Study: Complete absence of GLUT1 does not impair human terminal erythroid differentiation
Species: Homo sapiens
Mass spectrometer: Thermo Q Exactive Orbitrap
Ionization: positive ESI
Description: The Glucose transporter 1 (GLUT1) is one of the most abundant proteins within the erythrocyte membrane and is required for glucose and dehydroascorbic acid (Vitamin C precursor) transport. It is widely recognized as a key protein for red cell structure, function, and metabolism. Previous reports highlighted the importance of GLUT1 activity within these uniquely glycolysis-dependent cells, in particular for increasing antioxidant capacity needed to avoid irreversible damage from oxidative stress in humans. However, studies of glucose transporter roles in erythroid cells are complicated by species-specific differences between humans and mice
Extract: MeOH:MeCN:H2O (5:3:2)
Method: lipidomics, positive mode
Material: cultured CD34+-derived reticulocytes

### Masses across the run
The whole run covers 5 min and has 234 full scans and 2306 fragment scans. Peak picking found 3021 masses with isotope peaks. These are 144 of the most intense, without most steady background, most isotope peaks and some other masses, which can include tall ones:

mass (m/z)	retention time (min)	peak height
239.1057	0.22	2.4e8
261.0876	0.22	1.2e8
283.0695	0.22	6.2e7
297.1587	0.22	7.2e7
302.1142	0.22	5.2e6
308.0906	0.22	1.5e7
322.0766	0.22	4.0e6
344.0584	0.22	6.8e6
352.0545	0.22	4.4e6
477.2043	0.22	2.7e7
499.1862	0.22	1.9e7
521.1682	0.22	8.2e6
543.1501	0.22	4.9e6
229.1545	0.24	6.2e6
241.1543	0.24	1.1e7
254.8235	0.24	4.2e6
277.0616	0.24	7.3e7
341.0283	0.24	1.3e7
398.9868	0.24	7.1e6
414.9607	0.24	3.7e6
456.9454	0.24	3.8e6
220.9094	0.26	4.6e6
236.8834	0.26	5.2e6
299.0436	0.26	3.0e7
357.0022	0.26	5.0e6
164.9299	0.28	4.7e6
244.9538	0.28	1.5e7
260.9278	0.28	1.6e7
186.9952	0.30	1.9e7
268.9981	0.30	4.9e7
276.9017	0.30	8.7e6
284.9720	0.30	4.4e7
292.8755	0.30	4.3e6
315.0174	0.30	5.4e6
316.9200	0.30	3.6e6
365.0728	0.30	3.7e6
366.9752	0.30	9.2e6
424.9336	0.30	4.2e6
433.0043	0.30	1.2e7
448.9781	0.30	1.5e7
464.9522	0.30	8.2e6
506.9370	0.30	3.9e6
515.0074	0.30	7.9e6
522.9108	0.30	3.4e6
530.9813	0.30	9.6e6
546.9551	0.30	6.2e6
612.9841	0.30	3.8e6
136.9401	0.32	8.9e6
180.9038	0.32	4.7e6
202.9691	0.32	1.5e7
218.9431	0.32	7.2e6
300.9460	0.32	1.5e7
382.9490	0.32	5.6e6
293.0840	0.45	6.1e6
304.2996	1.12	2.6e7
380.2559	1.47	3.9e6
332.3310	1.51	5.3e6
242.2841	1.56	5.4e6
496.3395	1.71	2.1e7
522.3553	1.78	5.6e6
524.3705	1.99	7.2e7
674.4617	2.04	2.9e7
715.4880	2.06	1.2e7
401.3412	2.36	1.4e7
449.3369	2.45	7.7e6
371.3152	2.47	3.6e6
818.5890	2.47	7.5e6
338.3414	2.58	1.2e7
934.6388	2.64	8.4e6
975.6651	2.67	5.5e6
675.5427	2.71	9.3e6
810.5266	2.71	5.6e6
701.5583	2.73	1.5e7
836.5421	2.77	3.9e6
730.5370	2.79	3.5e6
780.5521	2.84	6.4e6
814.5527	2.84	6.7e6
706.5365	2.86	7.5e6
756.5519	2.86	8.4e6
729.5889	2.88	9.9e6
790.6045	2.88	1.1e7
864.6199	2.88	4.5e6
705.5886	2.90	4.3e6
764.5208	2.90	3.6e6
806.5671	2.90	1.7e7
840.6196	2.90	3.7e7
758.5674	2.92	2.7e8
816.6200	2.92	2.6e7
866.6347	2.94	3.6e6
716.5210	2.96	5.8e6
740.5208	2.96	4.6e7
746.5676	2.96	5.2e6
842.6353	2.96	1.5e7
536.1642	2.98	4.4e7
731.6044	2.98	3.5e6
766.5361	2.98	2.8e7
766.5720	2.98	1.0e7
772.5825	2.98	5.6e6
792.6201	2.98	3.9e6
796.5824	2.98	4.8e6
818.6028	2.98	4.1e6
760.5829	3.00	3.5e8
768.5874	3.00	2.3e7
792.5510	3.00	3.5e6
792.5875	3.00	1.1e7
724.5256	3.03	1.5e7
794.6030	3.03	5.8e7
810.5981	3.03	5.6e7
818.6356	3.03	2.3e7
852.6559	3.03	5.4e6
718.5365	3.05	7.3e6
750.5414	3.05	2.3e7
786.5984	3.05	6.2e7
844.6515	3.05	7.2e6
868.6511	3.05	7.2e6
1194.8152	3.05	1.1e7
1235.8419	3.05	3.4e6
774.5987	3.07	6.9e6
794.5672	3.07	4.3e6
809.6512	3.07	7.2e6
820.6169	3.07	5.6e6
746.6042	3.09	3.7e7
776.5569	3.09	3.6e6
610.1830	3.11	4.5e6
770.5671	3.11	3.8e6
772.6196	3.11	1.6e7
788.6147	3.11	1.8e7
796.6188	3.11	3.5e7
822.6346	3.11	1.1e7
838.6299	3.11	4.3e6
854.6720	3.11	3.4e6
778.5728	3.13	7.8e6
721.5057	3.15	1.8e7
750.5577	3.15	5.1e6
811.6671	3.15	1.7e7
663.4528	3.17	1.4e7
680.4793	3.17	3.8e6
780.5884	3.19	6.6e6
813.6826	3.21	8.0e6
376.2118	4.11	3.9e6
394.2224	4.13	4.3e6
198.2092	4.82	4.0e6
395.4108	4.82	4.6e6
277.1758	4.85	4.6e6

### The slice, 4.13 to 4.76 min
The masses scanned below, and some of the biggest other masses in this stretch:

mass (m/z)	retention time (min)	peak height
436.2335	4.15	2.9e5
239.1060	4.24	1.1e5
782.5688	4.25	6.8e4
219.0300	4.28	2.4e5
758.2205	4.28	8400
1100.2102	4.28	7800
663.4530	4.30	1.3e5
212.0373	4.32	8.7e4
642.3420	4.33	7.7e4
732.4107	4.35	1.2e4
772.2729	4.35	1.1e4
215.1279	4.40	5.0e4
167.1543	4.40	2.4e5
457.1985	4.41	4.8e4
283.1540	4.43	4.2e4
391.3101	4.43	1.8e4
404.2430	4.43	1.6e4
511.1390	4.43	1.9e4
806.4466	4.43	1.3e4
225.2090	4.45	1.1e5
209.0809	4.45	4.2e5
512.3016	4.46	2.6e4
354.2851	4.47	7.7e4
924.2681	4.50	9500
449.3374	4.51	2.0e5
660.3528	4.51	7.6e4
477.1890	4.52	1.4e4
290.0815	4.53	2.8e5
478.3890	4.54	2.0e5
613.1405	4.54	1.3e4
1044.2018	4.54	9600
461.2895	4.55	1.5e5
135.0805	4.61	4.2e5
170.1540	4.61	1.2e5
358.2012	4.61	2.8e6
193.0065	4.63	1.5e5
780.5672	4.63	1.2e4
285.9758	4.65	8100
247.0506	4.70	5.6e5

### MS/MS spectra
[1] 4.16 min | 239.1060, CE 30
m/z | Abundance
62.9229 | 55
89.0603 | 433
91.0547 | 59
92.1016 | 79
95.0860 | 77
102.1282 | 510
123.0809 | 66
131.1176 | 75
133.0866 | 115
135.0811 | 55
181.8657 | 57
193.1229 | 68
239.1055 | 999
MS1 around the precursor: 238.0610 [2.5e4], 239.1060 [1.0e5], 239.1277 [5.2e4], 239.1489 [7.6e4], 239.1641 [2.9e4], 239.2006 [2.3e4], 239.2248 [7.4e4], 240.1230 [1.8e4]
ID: Best ion formula, uncertain: C8H19N2O4S+. The call may need more than this one scan. (p = 0.74) The spectrum may be mixed.
Peak assignments: 89.0603: C4H9O2+ | 91.0547: C7H7+ | 95.0860: C7H11+ | 102.1282: C6H16N+ | 123.0809: C8H11O+ | 131.1176: C6H15N2O+ | 133.0866: C6H13O3+ | 239.1055: precursor
Ranked candidates for C8H18N2O4S [M+H]+: 4-(2-Hydroxyethyl)-1-piperazineethanesulfonic acid, O=S(=O)(O)CCN1CCN(CCO)CC1 (35%) | none of these (65%)

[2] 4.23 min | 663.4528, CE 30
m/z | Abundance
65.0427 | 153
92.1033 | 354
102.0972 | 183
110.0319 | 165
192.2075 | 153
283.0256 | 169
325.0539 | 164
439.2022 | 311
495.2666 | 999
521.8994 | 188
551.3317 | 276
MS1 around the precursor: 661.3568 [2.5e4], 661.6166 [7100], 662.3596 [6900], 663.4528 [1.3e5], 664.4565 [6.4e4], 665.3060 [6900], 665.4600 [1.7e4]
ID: Composition C42H64O4P+; not identified further. A better scan would help confirm this.

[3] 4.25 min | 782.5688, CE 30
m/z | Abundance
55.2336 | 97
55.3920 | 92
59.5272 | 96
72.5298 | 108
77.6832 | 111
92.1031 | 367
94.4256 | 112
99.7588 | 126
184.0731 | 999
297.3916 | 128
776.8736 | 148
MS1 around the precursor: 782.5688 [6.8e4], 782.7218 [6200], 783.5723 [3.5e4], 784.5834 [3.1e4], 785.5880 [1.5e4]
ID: Composition C42H82NNaO8P+; not identified further. This ion alone may not settle the call. Much of the strong signal is not assigned to this ion.

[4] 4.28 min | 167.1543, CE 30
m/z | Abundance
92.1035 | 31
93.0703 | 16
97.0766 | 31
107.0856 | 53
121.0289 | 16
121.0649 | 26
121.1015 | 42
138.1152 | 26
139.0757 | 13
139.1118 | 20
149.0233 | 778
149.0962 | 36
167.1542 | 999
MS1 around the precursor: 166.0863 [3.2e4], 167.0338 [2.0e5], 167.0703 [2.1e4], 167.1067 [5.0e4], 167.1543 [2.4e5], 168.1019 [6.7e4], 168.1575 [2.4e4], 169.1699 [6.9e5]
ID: Best ion formula, uncertain: C10H19N2+. The call may need more than this one scan. The spectrum may be mixed.

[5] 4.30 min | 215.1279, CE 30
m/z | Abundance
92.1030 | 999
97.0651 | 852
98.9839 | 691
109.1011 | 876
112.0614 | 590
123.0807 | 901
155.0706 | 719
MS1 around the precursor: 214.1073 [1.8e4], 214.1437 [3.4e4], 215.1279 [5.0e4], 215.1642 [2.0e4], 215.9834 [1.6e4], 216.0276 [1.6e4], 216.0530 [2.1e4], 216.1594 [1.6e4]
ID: Best ion formula, uncertain: C11H19O4+. The call may need more than this one scan. (p = 0.84) The spectrum may be mixed.
Peak assignments: 97.0651: C6H9O+ | 109.1011: C8H13+ | 123.0807: C8H11O+ (C3H8O3 lost) | 155.0706: C8H11O3+ (C3H8O lost)

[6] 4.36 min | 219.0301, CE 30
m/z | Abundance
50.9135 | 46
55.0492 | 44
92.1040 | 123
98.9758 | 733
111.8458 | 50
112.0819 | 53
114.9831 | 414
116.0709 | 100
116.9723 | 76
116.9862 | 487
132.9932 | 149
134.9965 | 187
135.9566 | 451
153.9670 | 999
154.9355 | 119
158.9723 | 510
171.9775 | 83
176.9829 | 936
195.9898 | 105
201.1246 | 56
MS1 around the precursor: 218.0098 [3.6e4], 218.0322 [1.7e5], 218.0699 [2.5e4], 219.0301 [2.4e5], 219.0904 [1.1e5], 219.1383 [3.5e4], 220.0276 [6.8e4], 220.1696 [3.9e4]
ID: Reads as inorganic or metal-containing ion. (p = 0.80) The spectrum may be mixed.

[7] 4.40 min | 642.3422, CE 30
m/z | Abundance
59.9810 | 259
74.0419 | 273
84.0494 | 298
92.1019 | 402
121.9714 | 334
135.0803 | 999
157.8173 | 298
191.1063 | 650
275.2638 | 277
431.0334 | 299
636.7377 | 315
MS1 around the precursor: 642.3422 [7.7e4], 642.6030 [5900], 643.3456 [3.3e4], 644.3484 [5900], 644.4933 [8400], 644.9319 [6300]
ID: Best ion formula, uncertain: C39H48NO7+. Much of the strong signal is not assigned to this ion.

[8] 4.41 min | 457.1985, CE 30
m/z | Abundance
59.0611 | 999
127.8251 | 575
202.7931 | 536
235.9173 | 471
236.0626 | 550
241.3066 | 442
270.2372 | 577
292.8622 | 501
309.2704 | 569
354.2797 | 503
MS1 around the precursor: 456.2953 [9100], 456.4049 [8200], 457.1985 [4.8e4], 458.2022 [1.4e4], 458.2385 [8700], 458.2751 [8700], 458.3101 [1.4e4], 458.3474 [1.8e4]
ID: Composition C24H34KO6+; not identified further. This ion alone may not settle the call. Much of the strong signal is not assigned to this ion.

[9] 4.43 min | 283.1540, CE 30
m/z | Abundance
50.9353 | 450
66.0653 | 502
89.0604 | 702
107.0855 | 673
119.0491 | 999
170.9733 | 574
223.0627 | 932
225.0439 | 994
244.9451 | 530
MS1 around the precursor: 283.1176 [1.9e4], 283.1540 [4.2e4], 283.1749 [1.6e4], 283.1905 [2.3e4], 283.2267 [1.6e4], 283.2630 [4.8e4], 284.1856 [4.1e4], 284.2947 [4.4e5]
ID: Best ion formula, uncertain: C15H23O5+. Much of the strong signal is not assigned to this ion. The spectrum may be mixed.

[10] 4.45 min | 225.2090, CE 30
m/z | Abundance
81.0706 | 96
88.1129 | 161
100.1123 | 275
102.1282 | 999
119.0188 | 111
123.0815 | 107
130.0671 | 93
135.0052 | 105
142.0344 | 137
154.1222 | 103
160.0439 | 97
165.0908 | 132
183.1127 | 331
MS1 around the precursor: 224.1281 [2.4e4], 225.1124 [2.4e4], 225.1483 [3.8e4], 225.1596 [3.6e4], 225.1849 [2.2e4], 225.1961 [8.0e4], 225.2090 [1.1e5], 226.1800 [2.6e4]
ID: Low-mass fragments fit 102.1282 C6H16N+, 100.1123 C6H14N+, 88.1129 C5H14N+. The spectrum may be mixed.

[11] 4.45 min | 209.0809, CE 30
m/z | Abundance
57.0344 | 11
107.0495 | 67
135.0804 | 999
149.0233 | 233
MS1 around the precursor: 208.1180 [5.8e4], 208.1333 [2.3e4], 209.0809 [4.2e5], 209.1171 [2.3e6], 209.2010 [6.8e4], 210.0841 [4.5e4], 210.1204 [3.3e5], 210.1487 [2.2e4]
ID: C11H13O4+; most likely C11H12O4 as [M+H]+. No structure assigned. (p = 0.79) The spectrum may be mixed.
Peak assignments: 107.0495: C7H7O+ | 135.0804: C9H11O+ (C2H2O3 lost) | 149.0233: C8H5O3+ (C3H8O lost)

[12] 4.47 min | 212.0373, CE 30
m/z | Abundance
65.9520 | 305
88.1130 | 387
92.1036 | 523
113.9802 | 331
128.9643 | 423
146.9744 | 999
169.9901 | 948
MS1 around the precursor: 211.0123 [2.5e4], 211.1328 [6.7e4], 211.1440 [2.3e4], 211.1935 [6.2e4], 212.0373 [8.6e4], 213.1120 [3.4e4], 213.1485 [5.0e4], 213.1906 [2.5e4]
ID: Reads as iron adduct ion (FeC8H14NO2+). A better scan would help confirm this. (p = 0.70) The spectrum may be mixed.

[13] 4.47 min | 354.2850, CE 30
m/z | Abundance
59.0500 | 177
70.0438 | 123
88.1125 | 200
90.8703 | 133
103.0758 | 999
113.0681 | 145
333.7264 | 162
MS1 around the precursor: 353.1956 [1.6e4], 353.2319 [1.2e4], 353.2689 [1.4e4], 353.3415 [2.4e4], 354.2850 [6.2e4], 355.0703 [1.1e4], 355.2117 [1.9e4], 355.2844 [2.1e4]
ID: Best ion formula, uncertain: C17H40NO6+. (p = 0.69). Class: Organooxygen compounds. A better scan would help confirm this.
Peak assignments: 59.0500: C3H7O+ | 103.0758: C5H11O2+

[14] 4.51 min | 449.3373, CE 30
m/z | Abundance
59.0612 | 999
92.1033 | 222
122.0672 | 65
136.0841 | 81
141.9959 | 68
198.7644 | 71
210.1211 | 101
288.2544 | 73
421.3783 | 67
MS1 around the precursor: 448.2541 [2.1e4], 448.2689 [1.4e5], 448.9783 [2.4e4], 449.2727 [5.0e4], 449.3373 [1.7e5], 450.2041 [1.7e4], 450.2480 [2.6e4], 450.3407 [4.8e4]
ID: Best ion formula, uncertain: C26H45N2O4+. (p = 0.51).
Peak assignments: 59.0612: C2H7N2+ | 288.2544: C16H34NO3+

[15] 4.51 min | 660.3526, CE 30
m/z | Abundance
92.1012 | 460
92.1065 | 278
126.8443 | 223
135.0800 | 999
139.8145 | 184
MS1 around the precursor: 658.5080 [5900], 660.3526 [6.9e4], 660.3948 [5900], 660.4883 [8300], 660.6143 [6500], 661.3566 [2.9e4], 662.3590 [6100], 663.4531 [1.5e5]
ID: Best ion formula, uncertain: C39H50NO8+. This ion alone may not settle the call. Much of the strong signal is not assigned to this ion.

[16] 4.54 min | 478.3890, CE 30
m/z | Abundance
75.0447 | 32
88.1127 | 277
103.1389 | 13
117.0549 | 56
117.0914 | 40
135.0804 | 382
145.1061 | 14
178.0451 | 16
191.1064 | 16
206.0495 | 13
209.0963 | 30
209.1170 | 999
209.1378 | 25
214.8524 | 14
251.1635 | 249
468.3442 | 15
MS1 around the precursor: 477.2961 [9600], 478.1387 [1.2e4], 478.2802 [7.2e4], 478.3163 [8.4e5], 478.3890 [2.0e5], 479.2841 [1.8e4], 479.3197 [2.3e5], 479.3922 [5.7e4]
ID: Best ion formula, uncertain: C29H52NO4+. (p = 0.62) The spectrum may be mixed.
Peak assignments: 88.1127: C5H14N+ | 117.0549: C5H9O3+ | 117.0914: C6H13O2+ | 135.0804: C9H11O+ | 209.1170: C12H17O3+

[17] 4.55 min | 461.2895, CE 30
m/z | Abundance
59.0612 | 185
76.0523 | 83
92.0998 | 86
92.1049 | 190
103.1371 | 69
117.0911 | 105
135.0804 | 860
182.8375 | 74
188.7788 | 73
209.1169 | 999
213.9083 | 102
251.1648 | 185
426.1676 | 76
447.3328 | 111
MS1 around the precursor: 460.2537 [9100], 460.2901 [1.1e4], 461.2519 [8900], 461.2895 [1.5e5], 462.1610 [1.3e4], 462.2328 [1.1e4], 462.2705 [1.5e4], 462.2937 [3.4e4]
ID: [M+H]+ of C27H40O6; best candidate, uncertain: CC(C)OCC(O)COc1ccc(C(C)(C)c2ccc(OCC(O)COC(C)C)cc2)cc1. (p = 0.57).
Peak assignments: 117.0911: C6H13O2+ | 135.0804: C9H11O+ | 209.1169: C12H17O3+ | 251.1648: C15H23O3+
Ranked candidates for C27H40O6 [M+H]+: CC(C)OCC(O)COc1ccc(C(C)(C)c2ccc(OCC(O)COC(C)C)cc2)cc1 (57%) | none of these (43%)

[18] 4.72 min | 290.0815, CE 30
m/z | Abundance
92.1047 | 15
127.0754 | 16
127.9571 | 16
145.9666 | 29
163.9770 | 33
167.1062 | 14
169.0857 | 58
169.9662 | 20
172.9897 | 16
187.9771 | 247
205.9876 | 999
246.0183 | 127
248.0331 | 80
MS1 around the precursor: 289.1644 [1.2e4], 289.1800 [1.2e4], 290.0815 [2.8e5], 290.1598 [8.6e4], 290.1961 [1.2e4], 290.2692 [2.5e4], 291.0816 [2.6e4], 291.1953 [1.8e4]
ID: Not annotated.

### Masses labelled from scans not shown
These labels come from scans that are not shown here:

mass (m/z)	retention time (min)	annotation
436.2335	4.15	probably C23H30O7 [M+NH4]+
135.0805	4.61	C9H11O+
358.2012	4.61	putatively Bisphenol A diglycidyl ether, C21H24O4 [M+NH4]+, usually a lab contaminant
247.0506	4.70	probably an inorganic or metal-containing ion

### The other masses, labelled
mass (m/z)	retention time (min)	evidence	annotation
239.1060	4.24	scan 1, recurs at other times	tentatively C8H19N2O4S+ (the spectrum may be mixed) (perhaps background, or a peak's tail)
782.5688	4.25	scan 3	probably C42H82NNaO8P+ (the spectrum may be mixed)
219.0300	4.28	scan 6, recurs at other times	probably an inorganic or metal-containing ion (perhaps background, or a peak's tail)
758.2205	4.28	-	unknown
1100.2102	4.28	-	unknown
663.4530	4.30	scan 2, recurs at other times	probably C42H64O4P+ (perhaps background, or a peak's tail)
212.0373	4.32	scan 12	probably an iron adduct ion
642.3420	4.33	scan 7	tentatively C39H48NO7+ (the spectrum may be mixed)
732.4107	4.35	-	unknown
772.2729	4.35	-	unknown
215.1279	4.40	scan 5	tentatively C11H19O4+ (the spectrum may be mixed)
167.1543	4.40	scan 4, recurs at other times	tentatively C10H19N2+ (the spectrum may be mixed) (perhaps background, or a peak's tail)
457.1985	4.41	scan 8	probably C24H34KO6+ (the spectrum may be mixed)
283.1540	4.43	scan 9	tentatively C15H23O5+ (the spectrum may be mixed)
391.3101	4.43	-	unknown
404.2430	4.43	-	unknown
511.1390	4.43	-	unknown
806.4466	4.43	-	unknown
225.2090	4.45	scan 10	unknown
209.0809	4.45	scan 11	probably C11H12O4 [M+H]+ (the spectrum may be mixed)
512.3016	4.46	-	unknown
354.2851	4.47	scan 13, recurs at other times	tentatively C17H40NO6+ (perhaps background, or a peak's tail)
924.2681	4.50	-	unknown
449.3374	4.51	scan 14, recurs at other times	tentatively C26H45N2O4+ (perhaps background, or a peak's tail)
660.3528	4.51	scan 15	tentatively C39H50NO8+ (the spectrum may be mixed)
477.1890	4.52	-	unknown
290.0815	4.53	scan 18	unknown
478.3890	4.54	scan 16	tentatively C29H52NO4+ (the spectrum may be mixed)
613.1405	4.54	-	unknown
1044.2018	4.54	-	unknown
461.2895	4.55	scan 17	tentatively CC(C)OCC(O)COc1ccc(C(C)(C)c2ccc(OCC(O)COC(C)C)cc2)cc1, C27H40O6 [M+H]+, usually a lab contaminant
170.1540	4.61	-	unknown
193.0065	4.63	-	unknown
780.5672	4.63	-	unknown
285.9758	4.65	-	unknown